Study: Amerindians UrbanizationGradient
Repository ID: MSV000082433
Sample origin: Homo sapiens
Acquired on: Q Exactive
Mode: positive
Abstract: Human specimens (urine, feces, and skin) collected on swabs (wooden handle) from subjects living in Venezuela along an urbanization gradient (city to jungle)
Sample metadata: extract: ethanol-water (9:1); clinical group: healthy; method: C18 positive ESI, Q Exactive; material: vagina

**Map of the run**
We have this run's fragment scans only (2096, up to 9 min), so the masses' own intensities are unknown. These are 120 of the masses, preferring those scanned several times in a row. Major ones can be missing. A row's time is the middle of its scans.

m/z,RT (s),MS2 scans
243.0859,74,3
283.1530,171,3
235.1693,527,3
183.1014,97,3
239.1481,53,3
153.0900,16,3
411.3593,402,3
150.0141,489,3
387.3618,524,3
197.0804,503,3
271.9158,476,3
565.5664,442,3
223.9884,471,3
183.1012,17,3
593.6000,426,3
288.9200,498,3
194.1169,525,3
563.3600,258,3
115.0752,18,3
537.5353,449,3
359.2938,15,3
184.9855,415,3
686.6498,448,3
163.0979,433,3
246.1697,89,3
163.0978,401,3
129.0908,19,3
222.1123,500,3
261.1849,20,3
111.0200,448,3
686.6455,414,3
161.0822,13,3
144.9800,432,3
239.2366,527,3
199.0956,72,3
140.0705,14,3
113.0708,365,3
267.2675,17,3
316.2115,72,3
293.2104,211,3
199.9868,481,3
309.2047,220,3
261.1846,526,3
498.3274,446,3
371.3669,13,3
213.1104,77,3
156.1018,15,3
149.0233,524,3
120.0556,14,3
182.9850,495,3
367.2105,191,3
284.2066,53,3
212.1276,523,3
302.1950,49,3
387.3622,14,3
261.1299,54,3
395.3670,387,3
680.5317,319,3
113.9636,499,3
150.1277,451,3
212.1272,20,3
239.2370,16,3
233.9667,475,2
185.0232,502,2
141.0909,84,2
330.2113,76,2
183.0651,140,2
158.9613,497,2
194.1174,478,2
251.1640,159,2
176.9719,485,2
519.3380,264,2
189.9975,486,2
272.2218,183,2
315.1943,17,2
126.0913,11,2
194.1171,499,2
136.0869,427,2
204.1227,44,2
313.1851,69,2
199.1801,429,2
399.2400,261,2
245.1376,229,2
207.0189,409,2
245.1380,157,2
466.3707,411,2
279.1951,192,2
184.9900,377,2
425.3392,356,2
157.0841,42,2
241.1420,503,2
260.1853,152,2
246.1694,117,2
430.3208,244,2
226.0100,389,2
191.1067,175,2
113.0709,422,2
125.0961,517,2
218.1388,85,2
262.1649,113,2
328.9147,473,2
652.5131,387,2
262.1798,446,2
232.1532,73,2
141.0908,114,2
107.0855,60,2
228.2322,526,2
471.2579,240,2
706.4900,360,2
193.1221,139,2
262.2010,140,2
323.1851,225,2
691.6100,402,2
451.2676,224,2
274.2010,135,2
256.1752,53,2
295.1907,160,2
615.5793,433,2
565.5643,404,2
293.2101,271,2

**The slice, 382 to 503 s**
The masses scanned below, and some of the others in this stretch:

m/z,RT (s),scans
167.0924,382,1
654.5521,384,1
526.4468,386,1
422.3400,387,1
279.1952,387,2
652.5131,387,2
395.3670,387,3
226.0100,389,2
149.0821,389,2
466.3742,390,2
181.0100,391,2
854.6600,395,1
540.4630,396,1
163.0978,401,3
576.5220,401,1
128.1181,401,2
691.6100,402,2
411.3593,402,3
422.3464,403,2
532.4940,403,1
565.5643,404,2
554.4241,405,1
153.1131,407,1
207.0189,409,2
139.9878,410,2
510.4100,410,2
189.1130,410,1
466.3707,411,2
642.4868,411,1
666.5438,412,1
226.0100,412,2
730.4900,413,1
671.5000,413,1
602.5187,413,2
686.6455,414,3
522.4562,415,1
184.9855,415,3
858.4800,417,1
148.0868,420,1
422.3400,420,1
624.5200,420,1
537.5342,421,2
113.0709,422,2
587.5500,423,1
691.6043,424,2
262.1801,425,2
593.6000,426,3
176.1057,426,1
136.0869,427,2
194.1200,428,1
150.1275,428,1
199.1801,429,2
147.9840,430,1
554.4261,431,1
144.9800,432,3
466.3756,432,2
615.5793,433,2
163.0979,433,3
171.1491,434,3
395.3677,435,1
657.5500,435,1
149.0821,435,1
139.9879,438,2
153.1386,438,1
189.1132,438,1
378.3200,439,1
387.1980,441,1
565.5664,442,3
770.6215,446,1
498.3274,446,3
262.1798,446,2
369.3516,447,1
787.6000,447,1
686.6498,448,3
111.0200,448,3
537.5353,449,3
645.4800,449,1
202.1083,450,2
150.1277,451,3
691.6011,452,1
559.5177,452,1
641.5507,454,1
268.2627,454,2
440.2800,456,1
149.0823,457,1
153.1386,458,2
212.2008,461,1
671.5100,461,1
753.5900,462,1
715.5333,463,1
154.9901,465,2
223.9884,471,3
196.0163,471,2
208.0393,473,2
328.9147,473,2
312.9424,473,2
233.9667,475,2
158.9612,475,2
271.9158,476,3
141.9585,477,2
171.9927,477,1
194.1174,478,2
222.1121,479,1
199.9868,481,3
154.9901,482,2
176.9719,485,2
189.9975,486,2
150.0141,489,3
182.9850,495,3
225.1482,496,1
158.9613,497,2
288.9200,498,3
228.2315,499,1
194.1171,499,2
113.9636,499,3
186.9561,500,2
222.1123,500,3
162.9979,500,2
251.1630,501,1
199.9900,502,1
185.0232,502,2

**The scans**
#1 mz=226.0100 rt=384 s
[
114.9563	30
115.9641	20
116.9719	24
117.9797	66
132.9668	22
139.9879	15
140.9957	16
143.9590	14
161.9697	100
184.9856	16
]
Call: Likely inorganic or metal-containing ion. Confidence 0.80.

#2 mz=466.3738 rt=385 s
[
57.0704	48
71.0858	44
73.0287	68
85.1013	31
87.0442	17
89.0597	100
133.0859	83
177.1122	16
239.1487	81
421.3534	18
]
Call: C24H52NO7+; most likely C24H48O7 as [M+NH4]+. No structure assigned. A better scan would help confirm this. Confidence 0.80.
Possible structures for C24H48O7 [M+NH4]+ (probability):
CCCCCCCCCCCCCC(=O)OCCOCCOCCOCCOCCO (5%)
CCCCCCCCCCCCCOCCOCCOCCOCCOCCOC=O (in silico) (5%)
CCCCCCCCCCCCOCCOCCOCCOCCOCCOC(C)=O (3%)
none of these (87%)
Annotated peaks:
421.3534 C23H49O6+ (loss of CH3NO)
239.1487 C10H23O6+
87.0442 C4H7O2+
85.1013 C6H13+
73.0287 C3H5O2+
71.0858 C5H11+
57.0704 C4H9+

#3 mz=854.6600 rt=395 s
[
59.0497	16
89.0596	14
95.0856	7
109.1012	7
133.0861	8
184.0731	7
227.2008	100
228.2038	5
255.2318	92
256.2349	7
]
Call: Fragments with one fitting formula: 109.1012 C8H13+, 95.0856 C7H11+, 89.0596 C4H9O2+, 59.0497 C3H7O+.

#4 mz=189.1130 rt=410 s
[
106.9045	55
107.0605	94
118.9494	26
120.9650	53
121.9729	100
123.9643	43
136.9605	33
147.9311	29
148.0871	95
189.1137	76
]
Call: Composition C10H13N4+; not identified further. A better scan would help confirm this. Some main peaks are unassigned, so the spectrum may be mixed.

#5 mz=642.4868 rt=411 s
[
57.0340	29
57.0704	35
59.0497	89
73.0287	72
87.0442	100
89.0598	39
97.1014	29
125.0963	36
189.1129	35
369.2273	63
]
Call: Fragments with one fitting formula: 97.1014 C7H13+, 89.0598 C4H9O2+, 87.0442 C4H7O2+, 73.0287 C3H5O2+, 59.0497 C3H7O+, 57.0704 C4H9+, 57.0340 C3H5O+. Often a marker: 89.0598 (polyethylene glycol unit); isomers are possible.

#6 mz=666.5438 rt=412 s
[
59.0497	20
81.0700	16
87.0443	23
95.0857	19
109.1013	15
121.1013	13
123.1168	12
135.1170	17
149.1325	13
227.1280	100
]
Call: Candidate ion formulas, none certain: C43H72NO4+ 0.67. If right, neutral C43H68O4, [M+NH4]+. Assuming C43H72NO4+: fragment formulas: 227.1280 C12H19O4+, 149.1325 C11H17+, 135.1170 C10H15+, 123.1168 C9H15+, 109.1013 C8H13+, 95.0857 C7H11+, 87.0443 C4H7O2+, 81.0700 C6H9+, 59.0497 C3H7O+.

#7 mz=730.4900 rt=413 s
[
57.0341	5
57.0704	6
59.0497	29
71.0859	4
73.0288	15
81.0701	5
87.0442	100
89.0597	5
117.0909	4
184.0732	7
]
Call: Candidate ion formulas, none certain: C42H68NO9+ 0.27. Fragments with one fitting formula: 87.0442 C4H7O2+, 81.0701 C6H9+, 73.0288 C3H5O2+, 59.0497 C3H7O+, 57.0704 C4H9+, 57.0341 C3H5O+.

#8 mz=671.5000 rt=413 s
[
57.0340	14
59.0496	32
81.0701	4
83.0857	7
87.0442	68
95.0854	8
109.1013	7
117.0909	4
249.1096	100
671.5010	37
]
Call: Fragments with one fitting formula: 109.1013 C8H13+, 95.0854 C7H11+, 87.0442 C4H7O2+, 83.0857 C6H11+, 59.0496 C3H7O+, 57.0340 C3H5O+.

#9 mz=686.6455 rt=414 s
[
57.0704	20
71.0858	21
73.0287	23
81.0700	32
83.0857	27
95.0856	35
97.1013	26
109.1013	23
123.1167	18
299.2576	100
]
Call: C45H84NO3+; most likely C45H80O3 as [M+NH4]+. No structure assigned. Confidence 0.75.
Annotated peaks:
299.2576 C18H35O3+
123.1167 C9H15+
109.1013 C8H13+
97.1013 C7H13+
95.0856 C7H11+
83.0857 C6H11+
81.0700 C6H9+
73.0287 C3H5O2+
71.0858 C5H11+
57.0704 C4H9+

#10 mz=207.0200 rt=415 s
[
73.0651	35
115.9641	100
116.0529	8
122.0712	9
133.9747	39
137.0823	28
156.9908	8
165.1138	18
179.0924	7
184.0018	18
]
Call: Unknown.

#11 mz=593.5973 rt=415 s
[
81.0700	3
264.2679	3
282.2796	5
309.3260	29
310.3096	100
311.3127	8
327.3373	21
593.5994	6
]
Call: [M+H]+ of C38H76N2O2; probably CCCCCCCCCCCCCCCCCC(=O)NCCNC(=O)CCCCCCCCCCCCCCCCC or a near isomer. Confidence 0.75.
Annotated peaks:
593.5994 C38H77N2O2+ (precursor)
327.3373 C20H43N2O+
310.3096 C20H40NO+
309.3260 C20H41N2+
282.2796 C18H36NO+

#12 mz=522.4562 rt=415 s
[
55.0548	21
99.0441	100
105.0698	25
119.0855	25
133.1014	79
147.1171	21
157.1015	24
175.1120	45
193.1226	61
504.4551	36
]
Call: Fragments with one fitting formula: 157.1015 C12H13+, 147.1171 C11H15+, 119.0855 C9H11+, 105.0698 C8H9+, 99.0441 C5H7O2+, 55.0548 C4H7+.

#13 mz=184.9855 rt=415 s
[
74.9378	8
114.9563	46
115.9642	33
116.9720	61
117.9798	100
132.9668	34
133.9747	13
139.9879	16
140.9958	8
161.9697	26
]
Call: Likely inorganic or metal-containing ion. Confidence 0.80.

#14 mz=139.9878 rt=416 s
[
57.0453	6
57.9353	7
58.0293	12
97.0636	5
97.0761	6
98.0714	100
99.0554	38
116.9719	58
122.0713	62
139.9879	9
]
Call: Likely inorganic or metal-containing ion. A better scan would help confirm this. Confidence 0.78.

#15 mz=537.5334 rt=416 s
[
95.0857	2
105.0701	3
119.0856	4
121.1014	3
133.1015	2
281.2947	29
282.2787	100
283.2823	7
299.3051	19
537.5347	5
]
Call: [M+H]+ of C34H68N2O2; probably N-[2-(hexadecanoylamino)ethyl]hexadecanamide, CCCCCCCCCCCCCCCC(=O)NCCNC(=O)CCCCCCCCCCCCCCC or a near isomer. Confidence 0.72. Likely class: Fatty Acyls.
Annotated peaks:
537.5347 C34H69N2O2+ (precursor)
299.3051 C18H39N2O+
282.2787 C18H36NO+
281.2947 C18H37N2+

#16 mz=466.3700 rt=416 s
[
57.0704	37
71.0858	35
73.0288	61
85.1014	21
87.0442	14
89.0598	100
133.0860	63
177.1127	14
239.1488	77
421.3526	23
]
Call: Fragments with one fitting formula: 89.0598 C4H9O2+, 87.0442 C4H7O2+, 85.1014 C6H13+, 73.0288 C3H5O2+, 71.0858 C5H11+, 57.0704 C4H9+. Often a marker: 89.0598 (polyethylene glycol unit); isomers are possible.

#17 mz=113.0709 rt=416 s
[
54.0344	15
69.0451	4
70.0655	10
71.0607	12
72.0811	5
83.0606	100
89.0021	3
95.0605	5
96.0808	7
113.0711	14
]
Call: C5H9N2O+; most likely C5H8N2O as [M+H]+. No structure assigned. Confidence 0.77.
Annotated peaks:
113.0711 C5H9N2O+ (precursor)
95.0605 C5H7N2+ (loss of H2O)
83.0606 C4H7N2+ (loss of CH2O)
71.0607 C3H7N2+ (loss of C2H2O)
70.0655 C4H8N+ (loss of HNCO)
54.0344 C3H4N+ (loss of C2H5NO)

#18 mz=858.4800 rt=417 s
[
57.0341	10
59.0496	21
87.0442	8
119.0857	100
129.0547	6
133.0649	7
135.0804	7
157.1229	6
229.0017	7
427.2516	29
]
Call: Fragments with one fitting formula: 157.1229 C9H17O2+, 129.0547 C6H9O3+, 119.0857 C9H11+, 87.0442 C4H7O2+, 59.0496 C3H7O+, 57.0341 C3H5O+.

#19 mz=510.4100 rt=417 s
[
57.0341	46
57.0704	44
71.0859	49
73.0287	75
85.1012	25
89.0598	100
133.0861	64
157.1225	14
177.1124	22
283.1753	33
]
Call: Fragments with one fitting formula: 157.1225 C9H17O2+, 89.0598 C4H9O2+, 85.1012 C6H13+, 73.0287 C3H5O2+, 71.0859 C5H11+, 57.0704 C4H9+, 57.0341 C3H5O+. Often a marker: 89.0598 (polyethylene glycol unit); isomers are possible.

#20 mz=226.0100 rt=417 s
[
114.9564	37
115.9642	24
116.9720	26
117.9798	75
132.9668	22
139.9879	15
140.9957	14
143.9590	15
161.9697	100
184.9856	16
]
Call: Likely inorganic or metal-containing ion. Confidence 0.80.

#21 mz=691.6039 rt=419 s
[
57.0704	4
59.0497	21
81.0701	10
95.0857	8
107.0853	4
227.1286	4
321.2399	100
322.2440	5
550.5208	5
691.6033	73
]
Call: Ion formula probably C45H80NaO3+. Confidence 0.66.
Possible structures for C45H80O3 [M+Na]+ (probability):
CCCCCCC(O)CC=CCCCCCCCC(=O)OC1CCC2(C)C(CCC3C2CCC2(C)C(C(C)CCCC(C)C)CCC32)C1 (in silico) (13%)
none of these (87%)
Annotated peaks:
691.6033 C45H80NaO3+ (precursor)
321.2399 C18H34NaO3+
107.0853 C8H11+
95.0857 C7H11+
81.0701 C6H9+
59.0497 C3H7O+

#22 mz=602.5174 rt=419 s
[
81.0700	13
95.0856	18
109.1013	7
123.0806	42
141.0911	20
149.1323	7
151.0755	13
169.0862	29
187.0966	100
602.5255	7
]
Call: Ion formula probably C38H68NO4+. A better scan would help confirm this. Confidence 0.72.
Annotated peaks:
187.0966 C9H15O4+
169.0862 C9H13O3+
151.0755 C9H11O2+
149.1323 C11H17+
141.0911 C8H13O2+
109.1013 C8H13+
95.0856 C7H11+
81.0700 C6H9+

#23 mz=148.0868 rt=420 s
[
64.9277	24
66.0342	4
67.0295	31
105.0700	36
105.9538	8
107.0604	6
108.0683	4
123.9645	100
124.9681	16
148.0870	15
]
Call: Ion formula probably C8H10N3+. Some main peaks are unassigned, so the spectrum may be mixed.

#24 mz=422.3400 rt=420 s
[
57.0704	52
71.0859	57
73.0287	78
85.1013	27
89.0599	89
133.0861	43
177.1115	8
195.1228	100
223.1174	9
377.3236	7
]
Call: Fragments with one fitting formula: 89.0599 C4H9O2+, 85.1013 C6H13+, 73.0287 C3H5O2+, 71.0859 C5H11+, 57.0704 C4H9+. Often a marker: 89.0599 (polyethylene glycol unit); isomers are possible.

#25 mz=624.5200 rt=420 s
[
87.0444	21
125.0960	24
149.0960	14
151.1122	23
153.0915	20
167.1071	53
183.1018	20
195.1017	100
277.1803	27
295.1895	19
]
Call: Ion formula probably C37H70NO6+. Confidence 0.52.
Annotated peaks:
295.1895 C17H27O4+
277.1803 C17H25O3+
195.1017 C11H15O3+
183.1018 C10H15O3+
167.1071 C10H15O2+
153.0915 C9H13O2+
151.1122 C10H15O+
149.0960 C10H13O+
87.0444 C4H7O2+

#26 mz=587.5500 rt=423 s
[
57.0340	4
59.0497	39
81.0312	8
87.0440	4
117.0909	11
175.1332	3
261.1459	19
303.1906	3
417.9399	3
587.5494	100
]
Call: Tentatively N-[2-(hexadecanoylamino)ethyl]octadecanamide, CCCCCCCCCCCCCCCCCC(=O)NCCNC(=O)CCCCCCCCCCCCCCC or a related isomer (C36H72N2O2, [M+Na]+). Another ion of the same compound would help confirm this. Confidence 0.52.
Annotated peaks:
587.5494 C36H72N2NaO2+ (precursor)
117.0909 C6H13O2+
87.0440 C4H7O2+
81.0312 C3H6NaO+
59.0497 C3H7O+
57.0340 C3H5O+

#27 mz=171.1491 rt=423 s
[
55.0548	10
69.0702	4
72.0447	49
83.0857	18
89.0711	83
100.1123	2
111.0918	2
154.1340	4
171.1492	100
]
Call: C9H19N2O+; most likely C9H18N2O as [M+H]+. No structure assigned. Confidence 0.90.
Possible structures for C9H18N2O [M+H]+ (probability):
3-Cyclohexyl-1,1-dimethylurea, CN(C)C(=O)NC1CCCCC1 (28%)
none of these (72%)
Annotated peaks:
171.1492 C9H19N2O+ (precursor)
89.0711 C3H9N2O+ (loss of C6H10)
83.0857 C6H11+ (loss of C3H8N2O)
72.0447 C3H6NO+ (loss of C6H13N)
69.0702 C5H9+ (loss of C4H10N2O)
55.0548 C4H7+ (loss of C5H12N2O)

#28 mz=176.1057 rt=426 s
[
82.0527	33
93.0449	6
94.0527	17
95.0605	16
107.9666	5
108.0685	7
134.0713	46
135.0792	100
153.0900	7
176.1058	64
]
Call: Ion formula probably C11H14NO+. Another ion of the same compound would help confirm this.

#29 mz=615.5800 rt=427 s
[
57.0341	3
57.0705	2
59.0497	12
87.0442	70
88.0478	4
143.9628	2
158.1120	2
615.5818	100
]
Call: [M+Na]+ of C38H76N2O2; probably CCCCCCCCCCCCCCCCCC(=O)NCCNC(=O)CCCCCCCCCCCCCCCCC or a near isomer. Another ion of the same compound would help confirm this. Confidence 0.71.
Annotated peaks:
615.5818 C38H76N2NaO2+ (precursor)
87.0442 C4H7O2+
59.0497 C3H7O+
57.0341 C3H5O+

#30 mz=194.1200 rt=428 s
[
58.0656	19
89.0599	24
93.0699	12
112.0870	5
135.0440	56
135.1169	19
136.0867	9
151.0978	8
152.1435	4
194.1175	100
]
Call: C11H16NO2+; most likely C11H15NO2 as [M+H]+. No structure assigned. Confidence 0.82.
Annotated peaks:
194.1175 C11H16NO2+ (precursor)
135.1169 C10H15+ (loss of CHNO2)
135.0440 C8H7O2+ (loss of C3H9N)
93.0699 C7H9+ (loss of C4H7NO2)
58.0656 C3H8N+ (loss of C8H8O2)

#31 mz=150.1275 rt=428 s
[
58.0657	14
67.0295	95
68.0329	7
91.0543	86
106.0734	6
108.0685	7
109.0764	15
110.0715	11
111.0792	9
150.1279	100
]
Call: Composition C10H16N+; not identified further.

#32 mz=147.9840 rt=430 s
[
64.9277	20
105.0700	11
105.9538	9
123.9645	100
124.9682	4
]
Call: Likely inorganic or metal-containing ion. Confidence 0.80.

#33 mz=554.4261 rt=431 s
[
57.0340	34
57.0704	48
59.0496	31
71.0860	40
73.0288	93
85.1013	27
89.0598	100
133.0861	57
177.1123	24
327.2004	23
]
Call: C28H60NO9+; most likely C28H56O9 as [M+NH4]+. No structure assigned. A better scan would help confirm this. Confidence 0.89.
Possible structures for C28H56O9 [M+NH4]+ (probability):
CCCCCCCCCCCCCC(=O)OCCOCCOCCOCCOCCOCCOCCO (23%)
none of these (77%)
Annotated peaks:
327.2004 C14H31O8+
177.1123 C8H17O4+
89.0598 C4H9O2+
85.1013 C6H13+
73.0288 C3H5O2+
71.0860 C5H11+
59.0496 C3H7O+
57.0704 C4H9+
57.0340 C3H5O+

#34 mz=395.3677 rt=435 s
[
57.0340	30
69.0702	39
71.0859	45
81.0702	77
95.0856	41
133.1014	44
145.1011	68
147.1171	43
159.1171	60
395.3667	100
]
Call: C29H47+; most likely C29H50O2 as [M+H-2H2O]+. No structure assigned. Confidence 0.84. Likely class: Steroids and steroid derivatives.
Annotated peaks:
395.3667 C29H47+ (precursor)
159.1171 C12H15+
147.1171 C11H15+
145.1011 C11H13+
95.0856 C7H11+
81.0702 C6H9+
71.0859 C5H11+
69.0702 C5H9+

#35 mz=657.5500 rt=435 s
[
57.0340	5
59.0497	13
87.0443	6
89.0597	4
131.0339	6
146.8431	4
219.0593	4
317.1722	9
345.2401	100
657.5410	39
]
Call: Fragments with one fitting formula: 87.0443 C4H7O2+, 59.0497 C3H7O+.

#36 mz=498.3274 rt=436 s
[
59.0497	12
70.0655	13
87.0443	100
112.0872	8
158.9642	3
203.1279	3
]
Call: C23H48NO10+; most likely C23H44O10 as [M+NH4]+. No structure assigned. A better scan would help confirm this. Confidence 0.76.
Possible structures for C23H44O10 [M+NH4]+ (probability):
CC(COC(C)COC(C)COC(C)COC(C)COC(C)COC(C)COC=O)OC=O (in silico) (12%)
none of these (88%)
Annotated peaks:
87.0443 C4H7O2+
59.0497 C3H7O+

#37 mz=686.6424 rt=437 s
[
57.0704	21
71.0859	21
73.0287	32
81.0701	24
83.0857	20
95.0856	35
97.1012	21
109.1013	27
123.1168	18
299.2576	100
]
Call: C45H84NO3+; most likely C45H80O3 as [M+NH4]+. No structure assigned. Confidence 0.75.
Annotated peaks:
299.2576 C18H35O3+
123.1168 C9H15+
109.1013 C8H13+
97.1012 C7H13+
95.0856 C7H11+
83.0857 C6H11+
81.0701 C6H9+
73.0287 C3H5O2+
71.0859 C5H11+
57.0704 C4H9+

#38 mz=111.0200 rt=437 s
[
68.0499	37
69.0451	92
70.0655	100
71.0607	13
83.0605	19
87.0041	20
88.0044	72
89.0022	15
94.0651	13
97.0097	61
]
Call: Unknown.

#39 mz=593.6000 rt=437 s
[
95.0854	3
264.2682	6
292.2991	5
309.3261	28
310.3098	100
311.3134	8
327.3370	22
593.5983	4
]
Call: [M+H]+ of C38H76N2O2; probably CCCCCCCCCCCCCCCCCC(=O)NCCNC(=O)CCCCCCCCCCCCCCCCC or a near isomer. Confidence 0.75.
Annotated peaks:
593.5983 C38H77N2O2+ (precursor)
327.3370 C20H43N2O+
310.3098 C20H40NO+
309.3261 C20H41N2+
292.2991 C20H38N+
264.2682 C18H34N+

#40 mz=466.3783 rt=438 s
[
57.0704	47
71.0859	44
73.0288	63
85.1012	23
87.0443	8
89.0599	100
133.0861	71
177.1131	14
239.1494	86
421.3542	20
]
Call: Fragments with one fitting formula: 89.0599 C4H9O2+, 87.0443 C4H7O2+, 85.1012 C6H13+, 73.0288 C3H5O2+, 71.0859 C5H11+, 57.0704 C4H9+. Often a marker: 89.0599 (polyethylene glycol unit); isomers are possible.

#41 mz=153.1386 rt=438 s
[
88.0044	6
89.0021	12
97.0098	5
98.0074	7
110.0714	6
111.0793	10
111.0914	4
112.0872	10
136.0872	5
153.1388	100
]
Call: Composition C9H17N2+; not identified further. Another ion of the same compound would help confirm this.

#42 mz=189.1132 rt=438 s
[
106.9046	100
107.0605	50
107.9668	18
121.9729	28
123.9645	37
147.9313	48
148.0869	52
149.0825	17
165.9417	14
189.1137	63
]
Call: Ion formula probably C10H13N4+. The call may need more than this one scan. Some main peaks are unassigned, so the spectrum may be mixed.

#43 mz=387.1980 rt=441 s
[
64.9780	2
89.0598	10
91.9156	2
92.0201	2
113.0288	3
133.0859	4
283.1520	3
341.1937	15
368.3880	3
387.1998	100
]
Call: C17H32NaO8+; most likely C17H32O8 as [M+Na]+. No structure assigned. Another ion of the same compound would help confirm this. Confidence 0.80.
Annotated peaks:
387.1998 C17H32NaO8+ (precursor)
341.1937 C16H30NaO6+ (loss of CH2O2)
283.1520 C13H24NaO5+ (loss of C4H8O3)
89.0598 C4H9O2+

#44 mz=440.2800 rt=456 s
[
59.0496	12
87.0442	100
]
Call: Candidate ion formulas, none certain: C27H38NO4+ 0.82. If right, neutral C27H37NO4, [M+H]+. Assuming C27H38NO4+: assigned product ions: 87.0442 C4H7O2+, 59.0496 C3H7O+.

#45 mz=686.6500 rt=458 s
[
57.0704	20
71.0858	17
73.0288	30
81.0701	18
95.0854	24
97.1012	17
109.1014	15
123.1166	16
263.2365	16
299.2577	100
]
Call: Fragments with one fitting formula: 123.1166 C9H15+, 109.1014 C8H13+, 97.1012 C7H13+, 95.0854 C7H11+, 81.0701 C6H9+, 73.0288 C3H5O2+, 71.0858 C5H11+, 57.0704 C4H9+.

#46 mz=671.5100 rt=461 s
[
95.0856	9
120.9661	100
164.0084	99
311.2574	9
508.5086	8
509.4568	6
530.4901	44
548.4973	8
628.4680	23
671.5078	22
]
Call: Ion formula probably C35H73N2NaO6P+. Confidence 0.79. Likely class: Organic phosphoric acids and derivatives.
Annotated peaks:
671.5078 C35H73N2NaO6P+ (precursor)
628.4680 C33H68NNaO6P+ (loss of C2H5N)
530.4901 C33H65NNaO2+ (loss of C2H8NO4P)
508.5086 C33H66NO2+ (loss of C2H7NNaO4P)
164.0084 C2H8NNaO4P+
95.0856 C7H11+

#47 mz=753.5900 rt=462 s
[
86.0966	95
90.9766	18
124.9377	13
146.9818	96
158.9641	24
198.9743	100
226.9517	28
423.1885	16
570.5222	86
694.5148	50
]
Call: Composition C41H83N2NaO6P+; not identified further. Confidence 0.99. Likely class: Sphingolipids.
Annotated peaks:
694.5148 C38H74NNaO6P+ (loss of C3H9N)
146.9818 C2H5NaO4P+
86.0966 C5H12N+

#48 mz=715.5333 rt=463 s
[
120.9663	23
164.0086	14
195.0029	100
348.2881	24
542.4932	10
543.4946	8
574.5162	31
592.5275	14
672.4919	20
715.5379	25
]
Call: C37H77N2NaO7P+; most likely C37H77N2O7P as [M+Na]+. No structure assigned. A better scan would help confirm this. Confidence 0.82.
Annotated peaks:
715.5379 C37H77N2NaO7P+ (precursor)
672.4919 C35H72NNaO7P+ (loss of C2H5N)
592.5275 C35H71NNaO4+ (loss of C2H6NO3P)
574.5162 C35H69NNaO3+ (loss of C2H8NO4P)
164.0086 C2H8NNaO4P+

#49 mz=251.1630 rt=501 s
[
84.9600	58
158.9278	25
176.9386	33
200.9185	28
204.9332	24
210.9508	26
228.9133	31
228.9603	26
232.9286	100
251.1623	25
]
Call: Not annotated.

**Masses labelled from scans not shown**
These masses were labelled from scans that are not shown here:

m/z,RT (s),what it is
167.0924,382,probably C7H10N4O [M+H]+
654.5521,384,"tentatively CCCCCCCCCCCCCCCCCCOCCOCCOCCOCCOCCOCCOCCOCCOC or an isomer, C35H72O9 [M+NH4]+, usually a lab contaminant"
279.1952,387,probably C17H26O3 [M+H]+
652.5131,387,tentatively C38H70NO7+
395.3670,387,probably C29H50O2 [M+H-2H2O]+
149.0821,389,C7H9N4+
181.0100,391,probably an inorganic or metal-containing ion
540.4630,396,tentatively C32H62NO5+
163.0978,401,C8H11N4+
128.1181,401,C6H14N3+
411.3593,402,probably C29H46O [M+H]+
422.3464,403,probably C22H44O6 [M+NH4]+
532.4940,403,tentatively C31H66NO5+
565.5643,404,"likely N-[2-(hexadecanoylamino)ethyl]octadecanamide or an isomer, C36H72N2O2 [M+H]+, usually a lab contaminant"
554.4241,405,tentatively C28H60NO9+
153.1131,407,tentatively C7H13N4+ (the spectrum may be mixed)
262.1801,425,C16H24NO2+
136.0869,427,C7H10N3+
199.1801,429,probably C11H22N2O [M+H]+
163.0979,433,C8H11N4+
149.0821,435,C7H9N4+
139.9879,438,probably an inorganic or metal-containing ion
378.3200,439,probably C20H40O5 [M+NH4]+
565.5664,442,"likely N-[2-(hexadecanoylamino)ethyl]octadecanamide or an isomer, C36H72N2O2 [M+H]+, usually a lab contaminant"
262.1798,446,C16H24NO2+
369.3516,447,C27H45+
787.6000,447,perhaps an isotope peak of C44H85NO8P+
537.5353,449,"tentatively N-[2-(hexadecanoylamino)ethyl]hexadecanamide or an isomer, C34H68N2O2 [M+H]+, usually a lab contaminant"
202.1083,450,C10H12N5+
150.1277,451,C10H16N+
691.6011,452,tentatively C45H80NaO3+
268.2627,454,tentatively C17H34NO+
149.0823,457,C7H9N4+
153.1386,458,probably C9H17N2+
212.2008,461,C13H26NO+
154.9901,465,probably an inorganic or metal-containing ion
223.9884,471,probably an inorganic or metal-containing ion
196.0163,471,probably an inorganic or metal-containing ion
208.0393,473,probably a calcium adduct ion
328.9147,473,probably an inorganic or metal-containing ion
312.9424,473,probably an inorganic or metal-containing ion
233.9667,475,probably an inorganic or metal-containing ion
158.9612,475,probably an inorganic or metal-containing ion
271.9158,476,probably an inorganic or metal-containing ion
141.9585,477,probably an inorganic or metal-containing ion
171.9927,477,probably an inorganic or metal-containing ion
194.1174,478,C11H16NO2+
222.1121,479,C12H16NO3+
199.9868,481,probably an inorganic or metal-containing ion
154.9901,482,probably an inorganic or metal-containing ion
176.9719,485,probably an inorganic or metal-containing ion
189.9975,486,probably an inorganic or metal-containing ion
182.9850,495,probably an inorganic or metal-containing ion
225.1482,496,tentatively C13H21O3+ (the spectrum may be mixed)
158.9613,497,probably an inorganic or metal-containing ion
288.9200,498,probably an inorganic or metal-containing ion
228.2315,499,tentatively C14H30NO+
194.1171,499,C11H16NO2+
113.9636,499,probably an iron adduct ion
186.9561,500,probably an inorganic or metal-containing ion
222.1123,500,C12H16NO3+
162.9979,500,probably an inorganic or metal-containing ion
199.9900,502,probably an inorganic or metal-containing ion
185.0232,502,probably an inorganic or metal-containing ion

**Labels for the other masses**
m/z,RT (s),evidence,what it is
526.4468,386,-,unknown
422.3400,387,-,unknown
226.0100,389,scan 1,probably an inorganic or metal-containing ion
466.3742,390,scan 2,probably C24H48O7 [M+NH4]+
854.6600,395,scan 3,unknown
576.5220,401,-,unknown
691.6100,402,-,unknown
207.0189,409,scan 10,unknown
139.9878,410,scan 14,probably an inorganic or metal-containing ion
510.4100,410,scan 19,unknown
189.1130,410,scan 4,probably C10H13N4+ (the spectrum may be mixed)
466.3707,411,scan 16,unknown
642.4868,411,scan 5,unknown
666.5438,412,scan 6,unknown
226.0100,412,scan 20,probably an inorganic or metal-containing ion
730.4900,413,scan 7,unknown
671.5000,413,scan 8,unknown
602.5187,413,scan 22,tentatively C38H68NO4+
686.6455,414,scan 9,probably C45H80O3 [M+NH4]+
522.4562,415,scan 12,unknown
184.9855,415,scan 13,probably an inorganic or metal-containing ion
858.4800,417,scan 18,unknown
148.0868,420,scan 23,tentatively C8H10N3+ (the spectrum may be mixed)
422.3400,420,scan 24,unknown
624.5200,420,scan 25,tentatively C37H70NO6+
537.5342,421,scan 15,"likely N-[2-(hexadecanoylamino)ethyl]hexadecanamide or an isomer, C34H68N2O2 [M+H]+, usually a lab contaminant"
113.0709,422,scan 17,probably C5H8N2O [M+H]+
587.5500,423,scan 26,"tentatively N-[2-(hexadecanoylamino)ethyl]octadecanamide or an isomer, C36H72N2O2 [M+Na]+, usually a lab contaminant"
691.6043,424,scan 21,tentatively C45H80NaO3+
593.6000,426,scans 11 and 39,"likely CCCCCCCCCCCCCCCCCC(=O)NCCNC(=O)CCCCCCCCCCCCCCCCC or an isomer, C38H76N2O2 [M+H]+, usually a lab contaminant"
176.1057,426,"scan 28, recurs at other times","tentatively C11H14NO+ (perhaps background, or a peak's tail)"
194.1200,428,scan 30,probably C11H15NO2 [M+H]+
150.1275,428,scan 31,probably C10H16N+
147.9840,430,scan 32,probably an inorganic or metal-containing ion
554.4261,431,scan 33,probably C28H56O9 [M+NH4]+
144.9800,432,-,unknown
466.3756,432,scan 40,unknown
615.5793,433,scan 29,"likely CCCCCCCCCCCCCCCCCC(=O)NCCNC(=O)CCCCCCCCCCCCCCCCC or an isomer, C38H76N2O2 [M+Na]+, usually a lab contaminant"
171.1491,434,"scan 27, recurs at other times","probably C9H18N2O [M+H]+ (perhaps background, or a peak's tail)"
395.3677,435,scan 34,probably C29H50O2 [M+H-2H2O]+
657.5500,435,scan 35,unknown
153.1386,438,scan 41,probably C9H17N2+
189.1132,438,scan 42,tentatively C10H13N4+ (the spectrum may be mixed)
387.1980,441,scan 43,probably C17H32O8 [M+Na]+
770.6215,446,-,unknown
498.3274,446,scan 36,probably C23H44O10 [M+NH4]+
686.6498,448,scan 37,probably C45H80O3 [M+NH4]+
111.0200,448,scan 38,unknown
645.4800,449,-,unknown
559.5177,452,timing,"probably [M+Na]+ of the molecule that gives 537.5353 (tentatively N-[2-(hexadecanoylamino)ethyl]hexadecanamide or an isomer), usually a lab contaminant"
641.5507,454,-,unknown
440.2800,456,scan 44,unknown
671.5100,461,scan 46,tentatively C35H73N2NaO6P+
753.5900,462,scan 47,C41H83N2NaO6P+
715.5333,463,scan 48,probably C37H77N2O7P [M+Na]+
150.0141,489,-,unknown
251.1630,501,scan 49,unknown

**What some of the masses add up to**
- At 449 s, 2 masses probably come from one molecule, tentatively N-[2-(hexadecanoylamino)ethyl]hexadecanamide or an isomer (C34H68N2O2), usually a lab contaminant: 537.5353 [M+H]+ and 559.5177 [M+Na]+.